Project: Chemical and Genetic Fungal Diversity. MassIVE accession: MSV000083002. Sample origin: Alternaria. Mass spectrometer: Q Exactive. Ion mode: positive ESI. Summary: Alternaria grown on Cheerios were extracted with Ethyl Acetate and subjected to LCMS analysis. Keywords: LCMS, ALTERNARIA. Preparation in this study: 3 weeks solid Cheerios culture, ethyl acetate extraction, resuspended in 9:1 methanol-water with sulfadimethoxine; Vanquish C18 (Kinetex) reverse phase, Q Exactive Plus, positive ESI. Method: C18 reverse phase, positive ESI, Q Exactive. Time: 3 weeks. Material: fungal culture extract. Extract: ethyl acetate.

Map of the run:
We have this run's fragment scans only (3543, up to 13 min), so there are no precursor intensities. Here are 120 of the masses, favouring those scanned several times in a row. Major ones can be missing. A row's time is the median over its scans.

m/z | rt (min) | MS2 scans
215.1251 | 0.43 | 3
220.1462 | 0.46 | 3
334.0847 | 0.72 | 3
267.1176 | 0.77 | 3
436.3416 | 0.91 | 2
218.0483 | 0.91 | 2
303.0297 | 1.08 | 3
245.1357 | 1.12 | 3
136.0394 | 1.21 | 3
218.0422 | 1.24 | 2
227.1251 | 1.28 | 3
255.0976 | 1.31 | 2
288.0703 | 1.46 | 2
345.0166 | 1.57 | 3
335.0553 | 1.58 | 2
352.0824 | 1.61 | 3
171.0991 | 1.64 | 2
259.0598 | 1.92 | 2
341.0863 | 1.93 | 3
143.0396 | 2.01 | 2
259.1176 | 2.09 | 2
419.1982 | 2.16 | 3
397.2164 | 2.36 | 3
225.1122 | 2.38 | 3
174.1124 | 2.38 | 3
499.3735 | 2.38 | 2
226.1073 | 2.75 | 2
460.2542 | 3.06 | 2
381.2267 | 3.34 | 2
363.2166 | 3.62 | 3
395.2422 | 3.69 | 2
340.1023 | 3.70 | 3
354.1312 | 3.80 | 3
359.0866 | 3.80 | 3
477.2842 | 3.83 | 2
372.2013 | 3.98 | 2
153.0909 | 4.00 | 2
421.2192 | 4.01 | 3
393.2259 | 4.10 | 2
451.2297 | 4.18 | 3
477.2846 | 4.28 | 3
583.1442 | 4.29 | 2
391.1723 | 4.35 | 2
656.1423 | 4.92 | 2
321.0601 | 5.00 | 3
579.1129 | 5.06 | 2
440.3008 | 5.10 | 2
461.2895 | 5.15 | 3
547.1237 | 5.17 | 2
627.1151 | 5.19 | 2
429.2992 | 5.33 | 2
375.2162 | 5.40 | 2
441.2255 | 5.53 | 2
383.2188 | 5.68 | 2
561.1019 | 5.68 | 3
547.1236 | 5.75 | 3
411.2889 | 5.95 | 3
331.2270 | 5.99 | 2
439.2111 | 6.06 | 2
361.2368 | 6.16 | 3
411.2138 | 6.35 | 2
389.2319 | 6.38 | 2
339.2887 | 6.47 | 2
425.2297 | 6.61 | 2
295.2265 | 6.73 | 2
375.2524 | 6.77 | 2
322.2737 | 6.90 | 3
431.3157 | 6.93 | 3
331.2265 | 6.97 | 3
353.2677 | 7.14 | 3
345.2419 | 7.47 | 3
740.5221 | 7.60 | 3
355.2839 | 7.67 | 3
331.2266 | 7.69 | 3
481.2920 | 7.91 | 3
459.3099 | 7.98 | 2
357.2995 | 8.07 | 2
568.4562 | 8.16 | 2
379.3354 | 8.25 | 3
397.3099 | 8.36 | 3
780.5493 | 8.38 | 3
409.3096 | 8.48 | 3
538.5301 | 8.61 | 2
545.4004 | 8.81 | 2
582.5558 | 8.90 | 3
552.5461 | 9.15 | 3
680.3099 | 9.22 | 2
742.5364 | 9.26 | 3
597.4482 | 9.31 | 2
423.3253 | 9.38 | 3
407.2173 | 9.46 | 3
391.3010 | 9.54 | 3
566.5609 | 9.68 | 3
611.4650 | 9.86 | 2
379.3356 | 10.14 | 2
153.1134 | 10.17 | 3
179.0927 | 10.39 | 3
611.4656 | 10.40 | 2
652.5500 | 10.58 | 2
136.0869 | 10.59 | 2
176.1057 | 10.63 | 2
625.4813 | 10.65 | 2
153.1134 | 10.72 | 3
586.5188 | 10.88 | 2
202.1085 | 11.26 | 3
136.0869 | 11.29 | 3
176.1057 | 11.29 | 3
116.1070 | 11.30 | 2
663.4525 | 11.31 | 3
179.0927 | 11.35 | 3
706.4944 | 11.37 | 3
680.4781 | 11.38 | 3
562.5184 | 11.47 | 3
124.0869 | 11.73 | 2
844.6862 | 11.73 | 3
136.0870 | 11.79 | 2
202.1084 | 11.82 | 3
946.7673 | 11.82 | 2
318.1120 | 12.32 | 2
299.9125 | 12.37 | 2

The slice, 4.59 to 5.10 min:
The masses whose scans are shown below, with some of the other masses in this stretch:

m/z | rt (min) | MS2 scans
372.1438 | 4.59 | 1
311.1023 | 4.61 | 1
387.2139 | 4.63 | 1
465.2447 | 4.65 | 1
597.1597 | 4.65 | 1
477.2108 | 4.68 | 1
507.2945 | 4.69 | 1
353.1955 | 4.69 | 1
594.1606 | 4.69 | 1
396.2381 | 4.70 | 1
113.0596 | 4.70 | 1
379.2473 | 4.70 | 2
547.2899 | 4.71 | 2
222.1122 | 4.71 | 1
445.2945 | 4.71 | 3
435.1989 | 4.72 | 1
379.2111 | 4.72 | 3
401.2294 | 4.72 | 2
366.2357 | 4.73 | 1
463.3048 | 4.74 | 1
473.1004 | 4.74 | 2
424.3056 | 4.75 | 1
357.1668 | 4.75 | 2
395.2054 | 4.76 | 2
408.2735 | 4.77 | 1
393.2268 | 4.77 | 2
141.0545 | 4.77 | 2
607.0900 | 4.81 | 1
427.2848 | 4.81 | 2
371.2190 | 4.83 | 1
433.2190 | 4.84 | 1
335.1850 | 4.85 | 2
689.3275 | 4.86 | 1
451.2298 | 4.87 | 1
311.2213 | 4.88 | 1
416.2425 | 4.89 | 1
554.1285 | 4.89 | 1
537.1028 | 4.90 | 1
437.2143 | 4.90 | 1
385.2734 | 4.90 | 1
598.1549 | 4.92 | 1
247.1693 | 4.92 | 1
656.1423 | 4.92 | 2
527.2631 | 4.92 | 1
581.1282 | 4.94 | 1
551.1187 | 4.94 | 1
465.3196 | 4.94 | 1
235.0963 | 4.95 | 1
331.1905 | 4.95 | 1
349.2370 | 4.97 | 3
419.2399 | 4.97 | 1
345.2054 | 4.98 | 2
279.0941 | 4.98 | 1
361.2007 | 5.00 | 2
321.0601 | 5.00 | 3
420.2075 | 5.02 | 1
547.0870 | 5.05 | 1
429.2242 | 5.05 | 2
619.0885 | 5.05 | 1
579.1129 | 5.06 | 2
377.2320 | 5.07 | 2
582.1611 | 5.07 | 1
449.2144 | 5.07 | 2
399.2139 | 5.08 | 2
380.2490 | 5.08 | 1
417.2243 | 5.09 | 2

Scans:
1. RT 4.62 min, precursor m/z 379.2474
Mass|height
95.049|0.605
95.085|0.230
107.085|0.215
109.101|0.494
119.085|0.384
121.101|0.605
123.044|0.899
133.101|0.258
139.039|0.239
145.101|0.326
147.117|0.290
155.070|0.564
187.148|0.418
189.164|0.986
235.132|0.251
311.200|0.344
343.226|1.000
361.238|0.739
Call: Ion formula C22H35O5+; adduct and structure open.
Assigned peaks: 361.238 = C22H33O4+ (loss of H2O); 343.226 = C22H31O3+ (loss of 2 H2O); 311.200 = C21H27O2+; 235.132 = C14H19O3+; 189.164 = C14H21+; 187.148 = C14H19+; 155.070 = C8H11O3+; 147.117 = C11H15+; 145.101 = C11H13+; 139.039 = C7H7O3+; 133.101 = C10H13+; 123.044 = C7H7O2+; 119.085 = C9H11+; 109.101 = C8H13+; 107.085 = C8H11+; 95.085 = C7H11+; 95.049 = C6H7O+

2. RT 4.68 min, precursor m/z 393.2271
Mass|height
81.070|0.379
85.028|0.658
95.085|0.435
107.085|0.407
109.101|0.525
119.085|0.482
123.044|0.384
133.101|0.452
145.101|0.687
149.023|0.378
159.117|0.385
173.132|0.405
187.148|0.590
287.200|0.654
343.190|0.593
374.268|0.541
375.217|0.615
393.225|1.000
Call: Ion formula C22H33O6+; adduct and structure open.
Assigned peaks: 393.225 = precursor; 375.217 = C22H31O5+ (loss of H2O); 343.190 = C21H27O4+; 287.200 = C19H27O2+; 187.148 = C14H19+; 173.132 = C13H17+; 159.117 = C12H15+; 149.023 = C8H5O3+; 145.101 = C11H13+; 133.101 = C10H13+; 123.044 = C7H7O2+; 119.085 = C9H11+; 109.101 = C8H13+; 107.085 = C8H11+; 95.085 = C7H11+; 85.028 = C4H5O2+; 81.070 = C6H9+

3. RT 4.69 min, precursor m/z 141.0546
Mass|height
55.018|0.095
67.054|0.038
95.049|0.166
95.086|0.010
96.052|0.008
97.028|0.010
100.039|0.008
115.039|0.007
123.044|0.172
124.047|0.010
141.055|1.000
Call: Ion formula C7H9O3+; adduct and structure open.
Assigned peaks: 141.055 = precursor; 123.044 = C7H7O2+ (loss of H2O); 115.039 = C5H7O3+ (loss of C2H2); 97.028 = C5H5O2+ (loss of C2H4O); 95.049 = C6H7O+ (loss of CH2O2); 67.054 = C5H7+ (loss of C2H2O3); 55.018 = C3H3O+ (loss of C4H6O2)

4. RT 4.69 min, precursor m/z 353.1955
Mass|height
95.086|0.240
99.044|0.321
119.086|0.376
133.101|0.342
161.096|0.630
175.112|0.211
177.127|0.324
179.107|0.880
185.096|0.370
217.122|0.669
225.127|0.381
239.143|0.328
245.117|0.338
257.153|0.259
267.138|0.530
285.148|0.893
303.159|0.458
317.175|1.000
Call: Ion formula C19H29O6+; adduct and structure open.
Assigned peaks: 317.175 = C19H25O4+ (loss of 2 H2O); 303.159 = C18H23O4+; 285.148 = C18H21O3+; 267.138 = C18H19O2+; 257.153 = C17H21O2+; 239.143 = C17H19O+; 225.127 = C16H17O+; 217.122 = C14H17O2+; 185.096 = C13H13O+; 179.107 = C11H15O2+; 177.127 = C12H17O+; 175.112 = C12H15O+; 161.096 = C11H13O+; 133.101 = C10H13+; 119.086 = C9H11+; 99.044 = C5H7O2+; 95.086 = C7H11+

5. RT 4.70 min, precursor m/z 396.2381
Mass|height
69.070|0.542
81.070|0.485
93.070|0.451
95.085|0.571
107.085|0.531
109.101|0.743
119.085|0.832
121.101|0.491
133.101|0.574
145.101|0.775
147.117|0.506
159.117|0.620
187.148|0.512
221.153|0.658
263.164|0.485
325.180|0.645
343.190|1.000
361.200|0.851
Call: C21H34NO6+; most likely C21H30O6 as [M+NH4]+. No structure assigned.
Assigned peaks: 361.200 = C21H29O5+ (loss of H2O + NH3); 343.190 = C21H27O4+ (loss of 2 H2O + NH3); 325.180 = C21H25O3+; 263.164 = C16H23O3+; 221.153 = C14H21O2+; 187.148 = C14H19+; 159.117 = C12H15+; 147.117 = C11H15+; 145.101 = C11H13+; 133.101 = C10H13+; 119.085 = C9H11+; 109.101 = C8H13+; 107.085 = C8H11+; 95.085 = C7H11+; 93.070 = C7H9+; 81.070 = C6H9+; 69.070 = C5H9+

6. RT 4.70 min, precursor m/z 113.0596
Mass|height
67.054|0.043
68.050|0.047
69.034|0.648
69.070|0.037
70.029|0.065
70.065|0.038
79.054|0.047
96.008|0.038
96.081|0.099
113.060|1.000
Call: Ion formula C6H9O2+; adduct and structure open.
Structure candidates for C6H10O3 [M+H-H2O]+, most likely first: (Hydroxyethyl)methacrylate, C=C(C)C(=O)OCCO 39%; none of these 61%
Assigned peaks: 113.060 = precursor; 69.070 = C5H9+ (loss of CO2); 69.034 = C4H5O+ (loss of C2H4O); 67.054 = C5H7+ (loss of CH2O2)

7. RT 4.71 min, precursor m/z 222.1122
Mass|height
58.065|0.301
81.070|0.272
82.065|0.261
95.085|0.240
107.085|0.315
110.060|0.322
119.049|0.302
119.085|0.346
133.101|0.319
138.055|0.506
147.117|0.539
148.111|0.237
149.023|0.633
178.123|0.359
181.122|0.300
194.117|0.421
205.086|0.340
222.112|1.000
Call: Ion formula C12H16NO3+; adduct and structure open.
Structure candidates, most likely first: Metaxalone, Cc1cc(C)cc(OCC2CN=C(O)O2)c1 as [M+H]+ 16%; CC1(C)CC(=O)c2cc(C=O)ccc2O1 as [M+NH4]+ 4%; none of these 80%
Assigned peaks: 222.112 = precursor; 205.086 = C12H13O3+ (loss of NH3); 194.117 = C11H16NO2+ (loss of CO); 178.123 = C11H16NO+ (loss of CO2); 149.023 = C8H5O3+ (loss of C4H11N); 147.117 = C11H15+ (loss of CHNO3); 138.055 = C7H8NO2+ (loss of C5H8O); 133.101 = C10H13+ (loss of C2H3NO3); 119.085 = C9H11+; 119.049 = C8H7O+; 110.060 = C6H8NO+; 107.085 = C8H11+; 95.085 = C7H11+; 82.065 = C5H8N+; 81.070 = C6H9+; 58.065 = C3H8N+

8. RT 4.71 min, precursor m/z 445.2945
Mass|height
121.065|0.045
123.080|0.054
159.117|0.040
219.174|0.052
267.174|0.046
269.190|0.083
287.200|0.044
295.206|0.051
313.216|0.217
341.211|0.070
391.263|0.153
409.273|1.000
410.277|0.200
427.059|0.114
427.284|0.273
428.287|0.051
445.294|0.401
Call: Ion formula C27H41O5+; adduct and structure open.
Assigned peaks: 445.294 = precursor; 427.284 = C27H39O4+ (loss of H2O); 409.273 = C27H37O3+ (loss of 2 H2O); 391.263 = C27H35O2+ (loss of 3 H2O); 341.211 = C22H29O3+; 313.216 = C21H29O2+; 295.206 = C21H27O+; 287.200 = C19H27O2+; 269.190 = C19H25O+; 267.174 = C19H23O+; 219.174 = C15H23O+; 159.117 = C12H15+; 123.080 = C8H11O+; 121.065 = C8H9O+

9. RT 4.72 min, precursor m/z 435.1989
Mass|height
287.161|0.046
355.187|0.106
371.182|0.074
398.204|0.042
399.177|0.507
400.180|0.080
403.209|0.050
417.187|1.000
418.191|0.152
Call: C21H32NaO8+; most likely C21H32O8 as [M+Na]+. No structure assigned.
Assigned peaks: 417.187 = C21H30NaO7+ (loss of H2O); 371.182 = C20H28NaO5+ (loss of CH2O2 + H2O); 355.187 = C20H28NaO4+ (loss of CH4O4); 287.161 = C16H24NaO3+

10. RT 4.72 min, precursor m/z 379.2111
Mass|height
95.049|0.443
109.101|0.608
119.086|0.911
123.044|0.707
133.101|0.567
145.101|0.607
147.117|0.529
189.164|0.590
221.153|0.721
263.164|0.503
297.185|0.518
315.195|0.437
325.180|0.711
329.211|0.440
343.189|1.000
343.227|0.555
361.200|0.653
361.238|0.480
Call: Ion formula C21H31O6+; adduct and structure open.
Assigned peaks: 361.200 = C21H29O5+ (loss of H2O); 343.189 = C21H27O4+ (loss of 2 H2O); 325.180 = C21H25O3+ (loss of 3 H2O); 315.195 = C20H27O3+ (loss of CH2O2 + H2O); 297.185 = C20H25O2+; 263.164 = C16H23O3+; 221.153 = C14H21O2+; 189.164 = C14H21+; 147.117 = C11H15+; 145.101 = C11H13+; 133.101 = C10H13+; 123.044 = C7H7O2+; 119.086 = C9H11+; 109.101 = C8H13+; 95.049 = C6H7O+

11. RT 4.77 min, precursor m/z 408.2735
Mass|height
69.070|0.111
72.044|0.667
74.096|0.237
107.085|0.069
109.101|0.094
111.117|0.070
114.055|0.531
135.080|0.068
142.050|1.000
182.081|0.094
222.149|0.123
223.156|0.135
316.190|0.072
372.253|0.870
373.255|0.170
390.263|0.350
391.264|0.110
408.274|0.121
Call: Ion formula C23H38NO5+; adduct and structure open.
Assigned peaks: 408.274 = precursor; 390.263 = C23H36NO4+ (loss of H2O); 372.253 = C23H34NO3+ (loss of 2 H2O); 223.156 = C13H21NO2+•; 222.149 = C13H20NO2+; 182.081 = C9H12NO3+; 142.050 = C6H8NO3+; 135.080 = C9H11O+; 114.055 = C5H8NO2+; 111.117 = C8H15+; 109.101 = C8H13+; 107.085 = C8H11+; 74.096 = C4H12N+; 72.044 = C3H6NO+; 69.070 = C5H9+

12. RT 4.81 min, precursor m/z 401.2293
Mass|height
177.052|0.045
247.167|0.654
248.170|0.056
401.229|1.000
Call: C22H34NaO5+; most likely C22H34O5 as [M+Na]+. No structure assigned. Class: Prenol lipids.
Structure candidates for C22H34O5 [M+Na]+, most likely first: Tricycloalternarene 7b, COC1CCC2=C(CC3C(C(C)CCC(O)C(C)(C)O)=CCC3(C)O2)C1=O 9%; Tricycloalternarene 7a, COC1CCC(=O)C2=C1OC1(C)CC=C(C(C)CCC(O)C(C)(C)O)C1C2 7%; none of these 84%
Assigned peaks: 401.229 = precursor; 247.167 = C14H24NaO2+; 177.052 = C8H10NaO3+

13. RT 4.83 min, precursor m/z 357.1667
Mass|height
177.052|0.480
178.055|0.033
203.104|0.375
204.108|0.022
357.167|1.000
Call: C19H26NaO5+; most likely C19H26O5 as [M+Na]+. No structure assigned.
Assigned peaks: 357.167 = precursor; 203.104 = C11H16NaO2+; 177.052 = C8H10NaO3+

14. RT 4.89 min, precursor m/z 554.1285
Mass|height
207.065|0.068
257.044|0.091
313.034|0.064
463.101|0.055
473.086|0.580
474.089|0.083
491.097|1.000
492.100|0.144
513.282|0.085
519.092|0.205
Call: C27H24NO12+; most likely C27H20O12 as [M+NH4]+. No structure assigned.
Assigned peaks: 519.092 = C27H19O11+ (loss of H2O + NH3); 491.097 = C26H19O10+ (loss of CH5NO2); 473.086 = C26H17O9+; 463.101 = C25H19O9+ (loss of C2H5NO3); 313.034 = C16H9O7+; 257.044 = C14H9O5+; 207.065 = C11H11O4+

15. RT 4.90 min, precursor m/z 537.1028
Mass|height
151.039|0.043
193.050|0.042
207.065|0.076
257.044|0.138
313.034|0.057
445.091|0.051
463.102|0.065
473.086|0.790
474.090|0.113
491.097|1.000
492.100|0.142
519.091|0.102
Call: Appears at about the same time as scan 14, and together they fit one molecule, C27H20O12, as [M+NH4]+ there and [M+H]+ here. So this ion is probably C27H21O12+.
Assigned peaks: 519.091 = C27H19O11+ (loss of H2O); 491.097 = C26H19O10+ (loss of CH2O2); 473.086 = C26H17O9+ (loss of CH2O2 + H2O); 463.102 = C25H19O9+ (loss of C2H2O3); 445.091 = C25H17O8+ (loss of C2H4O4); 313.034 = C16H9O7+; 257.044 = C14H9O5+; 207.065 = C11H11O4+; 193.050 = C10H9O4+; 151.039 = C8H7O3+

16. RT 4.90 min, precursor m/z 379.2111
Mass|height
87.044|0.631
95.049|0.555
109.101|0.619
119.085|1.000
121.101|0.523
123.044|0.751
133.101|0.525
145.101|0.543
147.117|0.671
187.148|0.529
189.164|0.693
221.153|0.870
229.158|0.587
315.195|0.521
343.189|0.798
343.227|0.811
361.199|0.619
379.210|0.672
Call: Ion formula C21H31O6+; adduct and structure open.
Structure candidates for C21H30O6 [M+H]+, most likely first: Tricycloalterfurene F, CC(=CC1CC2(C)OC3=C(CC2O1)C(=O)C(O)CC3)CCCC(C)C(=O)O 7%; Tricycloalterfurene E, CC(=CC1CC2(C)OC3=C(CC2O1)C(=O)CCC3O)CCCC(C)C(=O)O 3%; none of these 90%
Assigned peaks: 379.210 = precursor; 315.195 = C20H27O3+ (loss of CH2O2 + H2O); 229.158 = C16H21O+; 221.153 = C14H21O2+; 189.164 = C14H21+; 187.148 = C14H19+; 147.117 = C11H15+; 145.101 = C11H13+; 133.101 = C10H13+; 123.044 = C7H7O2+; 119.085 = C9H11+; 109.101 = C8H13+; 95.049 = C6H7O+; 87.044 = C4H7O2+

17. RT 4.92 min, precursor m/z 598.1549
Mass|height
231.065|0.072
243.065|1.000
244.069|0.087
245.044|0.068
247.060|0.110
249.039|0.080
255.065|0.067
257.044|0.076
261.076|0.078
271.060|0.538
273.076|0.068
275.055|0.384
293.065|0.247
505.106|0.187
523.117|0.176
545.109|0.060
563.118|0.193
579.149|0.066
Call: C29H28NO13+; most likely C29H24O13 as [M+NH4]+. No structure assigned.
Assigned peaks: 563.118 = C29H23O12+ (loss of H2O + NH3); 545.109 = C29H21O11+ (loss of 2 H2O + NH3); 293.065 = C14H13O7+; 275.055 = C14H11O6+; 273.076 = C15H13O5+; 271.060 = C15H11O5+; 261.076 = C14H13O5+; 257.044 = C14H9O5+; 255.065 = C15H11O4+; 249.039 = C12H9O6+; 247.060 = C13H11O5+; 245.044 = C13H9O5+; 243.065 = C14H11O4+; 231.065 = C13H11O4+

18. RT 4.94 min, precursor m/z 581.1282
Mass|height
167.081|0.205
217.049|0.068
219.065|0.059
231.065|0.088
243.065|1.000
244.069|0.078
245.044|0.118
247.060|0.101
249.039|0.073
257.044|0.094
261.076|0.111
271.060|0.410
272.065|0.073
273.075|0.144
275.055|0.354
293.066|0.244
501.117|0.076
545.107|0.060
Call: Appears at about the same time as scan 17, and together they fit one molecule, C29H24O13, as [M+NH4]+ there and [M+H]+ here. So this ion is probably C29H25O13+.
Assigned peaks: 545.107 = C29H21O11+ (loss of 2 H2O); 501.117 = C28H21O9+ (loss of CH4O4); 293.066 = C14H13O7+; 275.055 = C14H11O6+; 273.075 = C15H13O5+; 271.060 = C15H11O5+; 261.076 = C14H13O5+; 257.044 = C14H9O5+; 249.039 = C12H9O6+; 247.060 = C13H11O5+; 245.044 = C13H9O5+; 243.065 = C14H11O4+; 231.065 = C13H11O4+; 219.065 = C12H11O4+; 217.049 = C12H9O4+

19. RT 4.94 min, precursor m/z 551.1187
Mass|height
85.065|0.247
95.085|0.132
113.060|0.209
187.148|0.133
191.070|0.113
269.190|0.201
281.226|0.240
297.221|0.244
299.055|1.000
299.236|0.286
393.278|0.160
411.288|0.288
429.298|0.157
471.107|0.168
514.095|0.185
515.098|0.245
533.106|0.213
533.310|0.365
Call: Ion formula C28H23O12+; adduct and structure open. This scan alone may not settle the call.

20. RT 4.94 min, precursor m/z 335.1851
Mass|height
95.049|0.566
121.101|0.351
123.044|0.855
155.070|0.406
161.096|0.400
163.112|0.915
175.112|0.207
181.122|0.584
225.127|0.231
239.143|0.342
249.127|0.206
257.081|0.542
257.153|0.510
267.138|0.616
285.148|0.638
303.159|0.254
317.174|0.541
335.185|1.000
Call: Ion formula C19H27O5+; adduct and structure open.
Assigned peaks: 335.185 = precursor; 317.174 = C19H25O4+ (loss of H2O); 303.159 = C18H23O4+ (loss of CH4O); 285.148 = C18H21O3+; 267.138 = C18H19O2+; 257.153 = C17H21O2+ (loss of C2H6O3); 249.127 = C18H17O+; 239.143 = C17H19O+; 225.127 = C16H17O+; 181.122 = C11H17O2+; 175.112 = C12H15O+; 163.112 = C11H15O+; 161.096 = C11H13O+; 155.070 = C8H11O3+; 123.044 = C7H7O2+; 95.049 = C6H7O+

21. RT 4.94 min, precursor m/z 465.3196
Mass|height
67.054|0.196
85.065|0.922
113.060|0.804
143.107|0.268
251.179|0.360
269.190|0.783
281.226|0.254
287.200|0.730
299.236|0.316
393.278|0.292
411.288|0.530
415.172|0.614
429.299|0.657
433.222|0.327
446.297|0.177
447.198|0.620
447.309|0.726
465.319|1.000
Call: Ion formula probably C27H45O6+. Another ion of the same compound would help confirm this.
Assigned peaks: 465.319 = precursor; 429.299 = C27H41O4+ (loss of 2 H2O); 411.288 = C27H39O3+ (loss of 3 H2O); 393.278 = C27H37O2+; 299.236 = C21H31O+; 287.200 = C19H27O2+; 251.179 = C19H23+; 143.107 = C8H15O2+; 113.060 = C6H9O2+; 85.065 = C5H9O+; 67.054 = C5H7+

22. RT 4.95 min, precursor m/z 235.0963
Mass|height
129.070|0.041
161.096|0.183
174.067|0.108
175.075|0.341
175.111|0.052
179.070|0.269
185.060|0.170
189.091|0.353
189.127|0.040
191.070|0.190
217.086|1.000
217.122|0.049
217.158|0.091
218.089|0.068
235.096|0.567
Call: C13H15O4+; most likely C13H14O4 as [M+H]+. No structure assigned.
Assigned peaks: 235.096 = precursor; 217.086 = C13H13O3+ (loss of H2O); 191.070 = C11H11O3+ (loss of C2H4O); 189.091 = C12H13O2+ (loss of CH2O2); 185.060 = C12H9O2+; 179.070 = C10H11O3+ (loss of C3H4O); 175.075 = C11H11O2+ (loss of C2H4O2); 174.067 = C11H10O2+•; 161.096 = C11H13O+ (loss of C2H2O3); 129.070 = C10H9+

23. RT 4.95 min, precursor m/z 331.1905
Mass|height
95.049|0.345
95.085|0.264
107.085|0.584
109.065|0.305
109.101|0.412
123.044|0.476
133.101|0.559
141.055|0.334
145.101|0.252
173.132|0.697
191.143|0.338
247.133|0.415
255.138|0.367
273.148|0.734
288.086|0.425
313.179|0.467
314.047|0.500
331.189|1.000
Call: Ion formula C20H27O4+; adduct and structure open.
Assigned peaks: 331.189 = precursor; 313.179 = C20H25O3+ (loss of H2O); 273.148 = C17H21O3+ (loss of C3H6O); 255.138 = C17H19O2+ (loss of C3H8O2); 247.133 = C15H19O3+ (loss of C5H8O); 191.143 = C13H19O+; 173.132 = C13H17+; 145.101 = C11H13+; 141.055 = C7H9O3+; 133.101 = C10H13+; 123.044 = C7H7O2+; 109.101 = C8H13+; 109.065 = C7H9O+; 107.085 = C8H11+; 95.085 = C7H11+; 95.049 = C6H7O+

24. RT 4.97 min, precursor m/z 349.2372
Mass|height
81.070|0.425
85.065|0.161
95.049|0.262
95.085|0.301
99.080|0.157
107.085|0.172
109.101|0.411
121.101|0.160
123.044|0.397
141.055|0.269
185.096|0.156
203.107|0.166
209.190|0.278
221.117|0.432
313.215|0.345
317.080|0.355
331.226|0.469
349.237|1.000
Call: Ion formula C21H33O4+; adduct and structure open.
Assigned peaks: 349.237 = precursor; 331.226 = C21H31O3+ (loss of H2O); 313.215 = C21H29O2+ (loss of 2 H2O); 221.117 = C13H17O3+; 209.190 = C14H25O+; 203.107 = C13H15O2+; 185.096 = C13H13O+; 141.055 = C7H9O3+; 123.044 = C7H7O2+; 109.101 = C8H13+; 107.085 = C8H11+; 99.080 = C6H11O+; 95.085 = C7H11+; 95.049 = C6H7O+; 85.065 = C5H9O+; 81.070 = C6H9+

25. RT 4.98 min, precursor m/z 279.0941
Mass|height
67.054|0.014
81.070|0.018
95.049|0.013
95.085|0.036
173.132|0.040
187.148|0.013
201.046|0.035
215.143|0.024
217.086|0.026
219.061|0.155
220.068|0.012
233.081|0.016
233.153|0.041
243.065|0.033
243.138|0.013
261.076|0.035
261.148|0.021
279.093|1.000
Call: Ion formula probably C18H16OP+. This scan alone may not settle the call.

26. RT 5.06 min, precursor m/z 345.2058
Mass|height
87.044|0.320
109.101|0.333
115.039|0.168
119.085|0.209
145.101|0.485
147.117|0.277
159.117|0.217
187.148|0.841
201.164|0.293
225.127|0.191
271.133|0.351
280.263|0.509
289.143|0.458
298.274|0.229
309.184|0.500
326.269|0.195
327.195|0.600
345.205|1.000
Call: Ion formula C21H29O4+; adduct and structure open.
Assigned peaks: 345.205 = precursor; 327.195 = C21H27O3+ (loss of H2O); 309.184 = C21H25O2+ (loss of 2 H2O); 289.143 = C17H21O4+ (loss of C4H8); 271.133 = C17H19O3+ (loss of C4H10O); 225.127 = C16H17O+; 201.164 = C15H21+; 187.148 = C14H19+; 159.117 = C12H15+; 147.117 = C11H15+; 145.101 = C11H13+; 119.085 = C9H11+; 115.039 = C5H7O3+; 109.101 = C8H13+; 87.044 = C4H7O2+

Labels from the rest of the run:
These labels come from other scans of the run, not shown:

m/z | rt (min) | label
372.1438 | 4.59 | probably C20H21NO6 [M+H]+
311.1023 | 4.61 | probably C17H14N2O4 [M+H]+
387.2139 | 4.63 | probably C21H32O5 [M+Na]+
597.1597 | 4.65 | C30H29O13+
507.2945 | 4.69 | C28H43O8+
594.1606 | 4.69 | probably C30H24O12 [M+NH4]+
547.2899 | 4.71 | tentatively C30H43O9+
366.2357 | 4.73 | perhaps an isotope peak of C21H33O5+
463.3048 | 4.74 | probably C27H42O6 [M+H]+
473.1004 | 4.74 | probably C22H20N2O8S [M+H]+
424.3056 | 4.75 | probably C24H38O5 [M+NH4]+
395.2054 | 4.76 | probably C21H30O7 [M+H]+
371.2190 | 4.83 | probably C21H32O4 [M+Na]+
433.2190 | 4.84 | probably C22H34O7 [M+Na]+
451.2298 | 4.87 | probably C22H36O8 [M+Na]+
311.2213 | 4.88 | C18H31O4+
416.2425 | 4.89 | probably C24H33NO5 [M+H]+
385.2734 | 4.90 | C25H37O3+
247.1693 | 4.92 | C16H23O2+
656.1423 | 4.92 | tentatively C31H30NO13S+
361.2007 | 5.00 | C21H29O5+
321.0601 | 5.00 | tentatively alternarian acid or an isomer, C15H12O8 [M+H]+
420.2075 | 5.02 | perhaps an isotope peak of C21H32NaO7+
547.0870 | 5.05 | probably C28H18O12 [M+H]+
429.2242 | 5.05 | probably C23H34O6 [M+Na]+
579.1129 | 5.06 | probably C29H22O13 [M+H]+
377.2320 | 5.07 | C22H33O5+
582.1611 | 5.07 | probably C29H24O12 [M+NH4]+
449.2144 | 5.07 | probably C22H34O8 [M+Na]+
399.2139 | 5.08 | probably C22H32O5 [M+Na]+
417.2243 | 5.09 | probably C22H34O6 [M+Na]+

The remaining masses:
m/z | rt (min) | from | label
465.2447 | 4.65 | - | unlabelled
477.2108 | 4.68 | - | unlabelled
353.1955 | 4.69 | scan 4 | C19H29O6+
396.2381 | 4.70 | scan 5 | probably C21H30O6 [M+NH4]+
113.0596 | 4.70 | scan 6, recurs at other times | C6H9O2+ (perhaps background, or a peak's tail)
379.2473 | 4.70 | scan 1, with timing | probably [M+H]+ of the molecule that gives 401.2294 (C22H34O5)
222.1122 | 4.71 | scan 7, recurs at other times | C12H16NO3+ (perhaps background, or a peak's tail)
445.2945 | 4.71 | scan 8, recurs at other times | C27H41O5+ (perhaps background, or a peak's tail)
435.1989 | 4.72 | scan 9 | probably C21H32O8 [M+Na]+
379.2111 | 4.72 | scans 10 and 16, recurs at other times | C21H31O6+ (perhaps background, or a peak's tail)
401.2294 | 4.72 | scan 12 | probably C22H34O5 [M+Na]+
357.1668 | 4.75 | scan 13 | probably C19H26O5 [M+Na]+
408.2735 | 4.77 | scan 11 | C23H38NO5+
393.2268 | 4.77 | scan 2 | C22H33O6+
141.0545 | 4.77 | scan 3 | C7H9O3+
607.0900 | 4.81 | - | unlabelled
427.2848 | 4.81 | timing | probably [M+H-2H2O]+ of the molecule that gives 463.3048 (C27H42O6)
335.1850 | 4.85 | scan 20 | C19H27O5+
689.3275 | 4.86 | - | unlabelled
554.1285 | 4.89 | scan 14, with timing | probably [M+NH4]+ of the molecule that gives 537.1028 (C27H20O12)
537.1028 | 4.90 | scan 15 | probably C27H20O12 [M+H]+
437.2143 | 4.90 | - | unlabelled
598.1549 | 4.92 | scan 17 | probably C29H24O13 [M+NH4]+
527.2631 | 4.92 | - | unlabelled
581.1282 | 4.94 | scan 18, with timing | probably [M+H]+ of the molecule that gives 598.1549 (C29H24O13)
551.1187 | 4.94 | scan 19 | probably C28H23O12+
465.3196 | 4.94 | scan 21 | tentatively C27H45O6+
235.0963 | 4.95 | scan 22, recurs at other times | probably C13H14O4 [M+H]+ (perhaps background, or a peak's tail)
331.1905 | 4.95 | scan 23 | C20H27O4+
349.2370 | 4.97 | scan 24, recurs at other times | C21H33O4+ (perhaps background, or a peak's tail)
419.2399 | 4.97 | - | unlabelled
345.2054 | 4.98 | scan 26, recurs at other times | C21H29O4+ (perhaps background, or a peak's tail)
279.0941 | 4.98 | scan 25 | tentatively C18H16OP+
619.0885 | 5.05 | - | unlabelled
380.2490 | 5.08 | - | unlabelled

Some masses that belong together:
- At 4.72 min, 2 masses probably come from one molecule, C22H34O5: 401.2294 [M+Na]+ and 379.2473 [M+H]+.
- At 4.74 min, 2 masses probably come from one molecule, C27H42O6: 463.3048 [M+H]+ and 427.2848 [M+H-2H2O]+.
- At 4.90 min, 2 masses probably come from one molecule, C27H20O12: 537.1028 [M+H]+ and 554.1285 [M+NH4]+.
- At 4.92 min, 2 masses probably come from one molecule, C29H24O13: 598.1549 [M+NH4]+ and 581.1282 [M+H]+.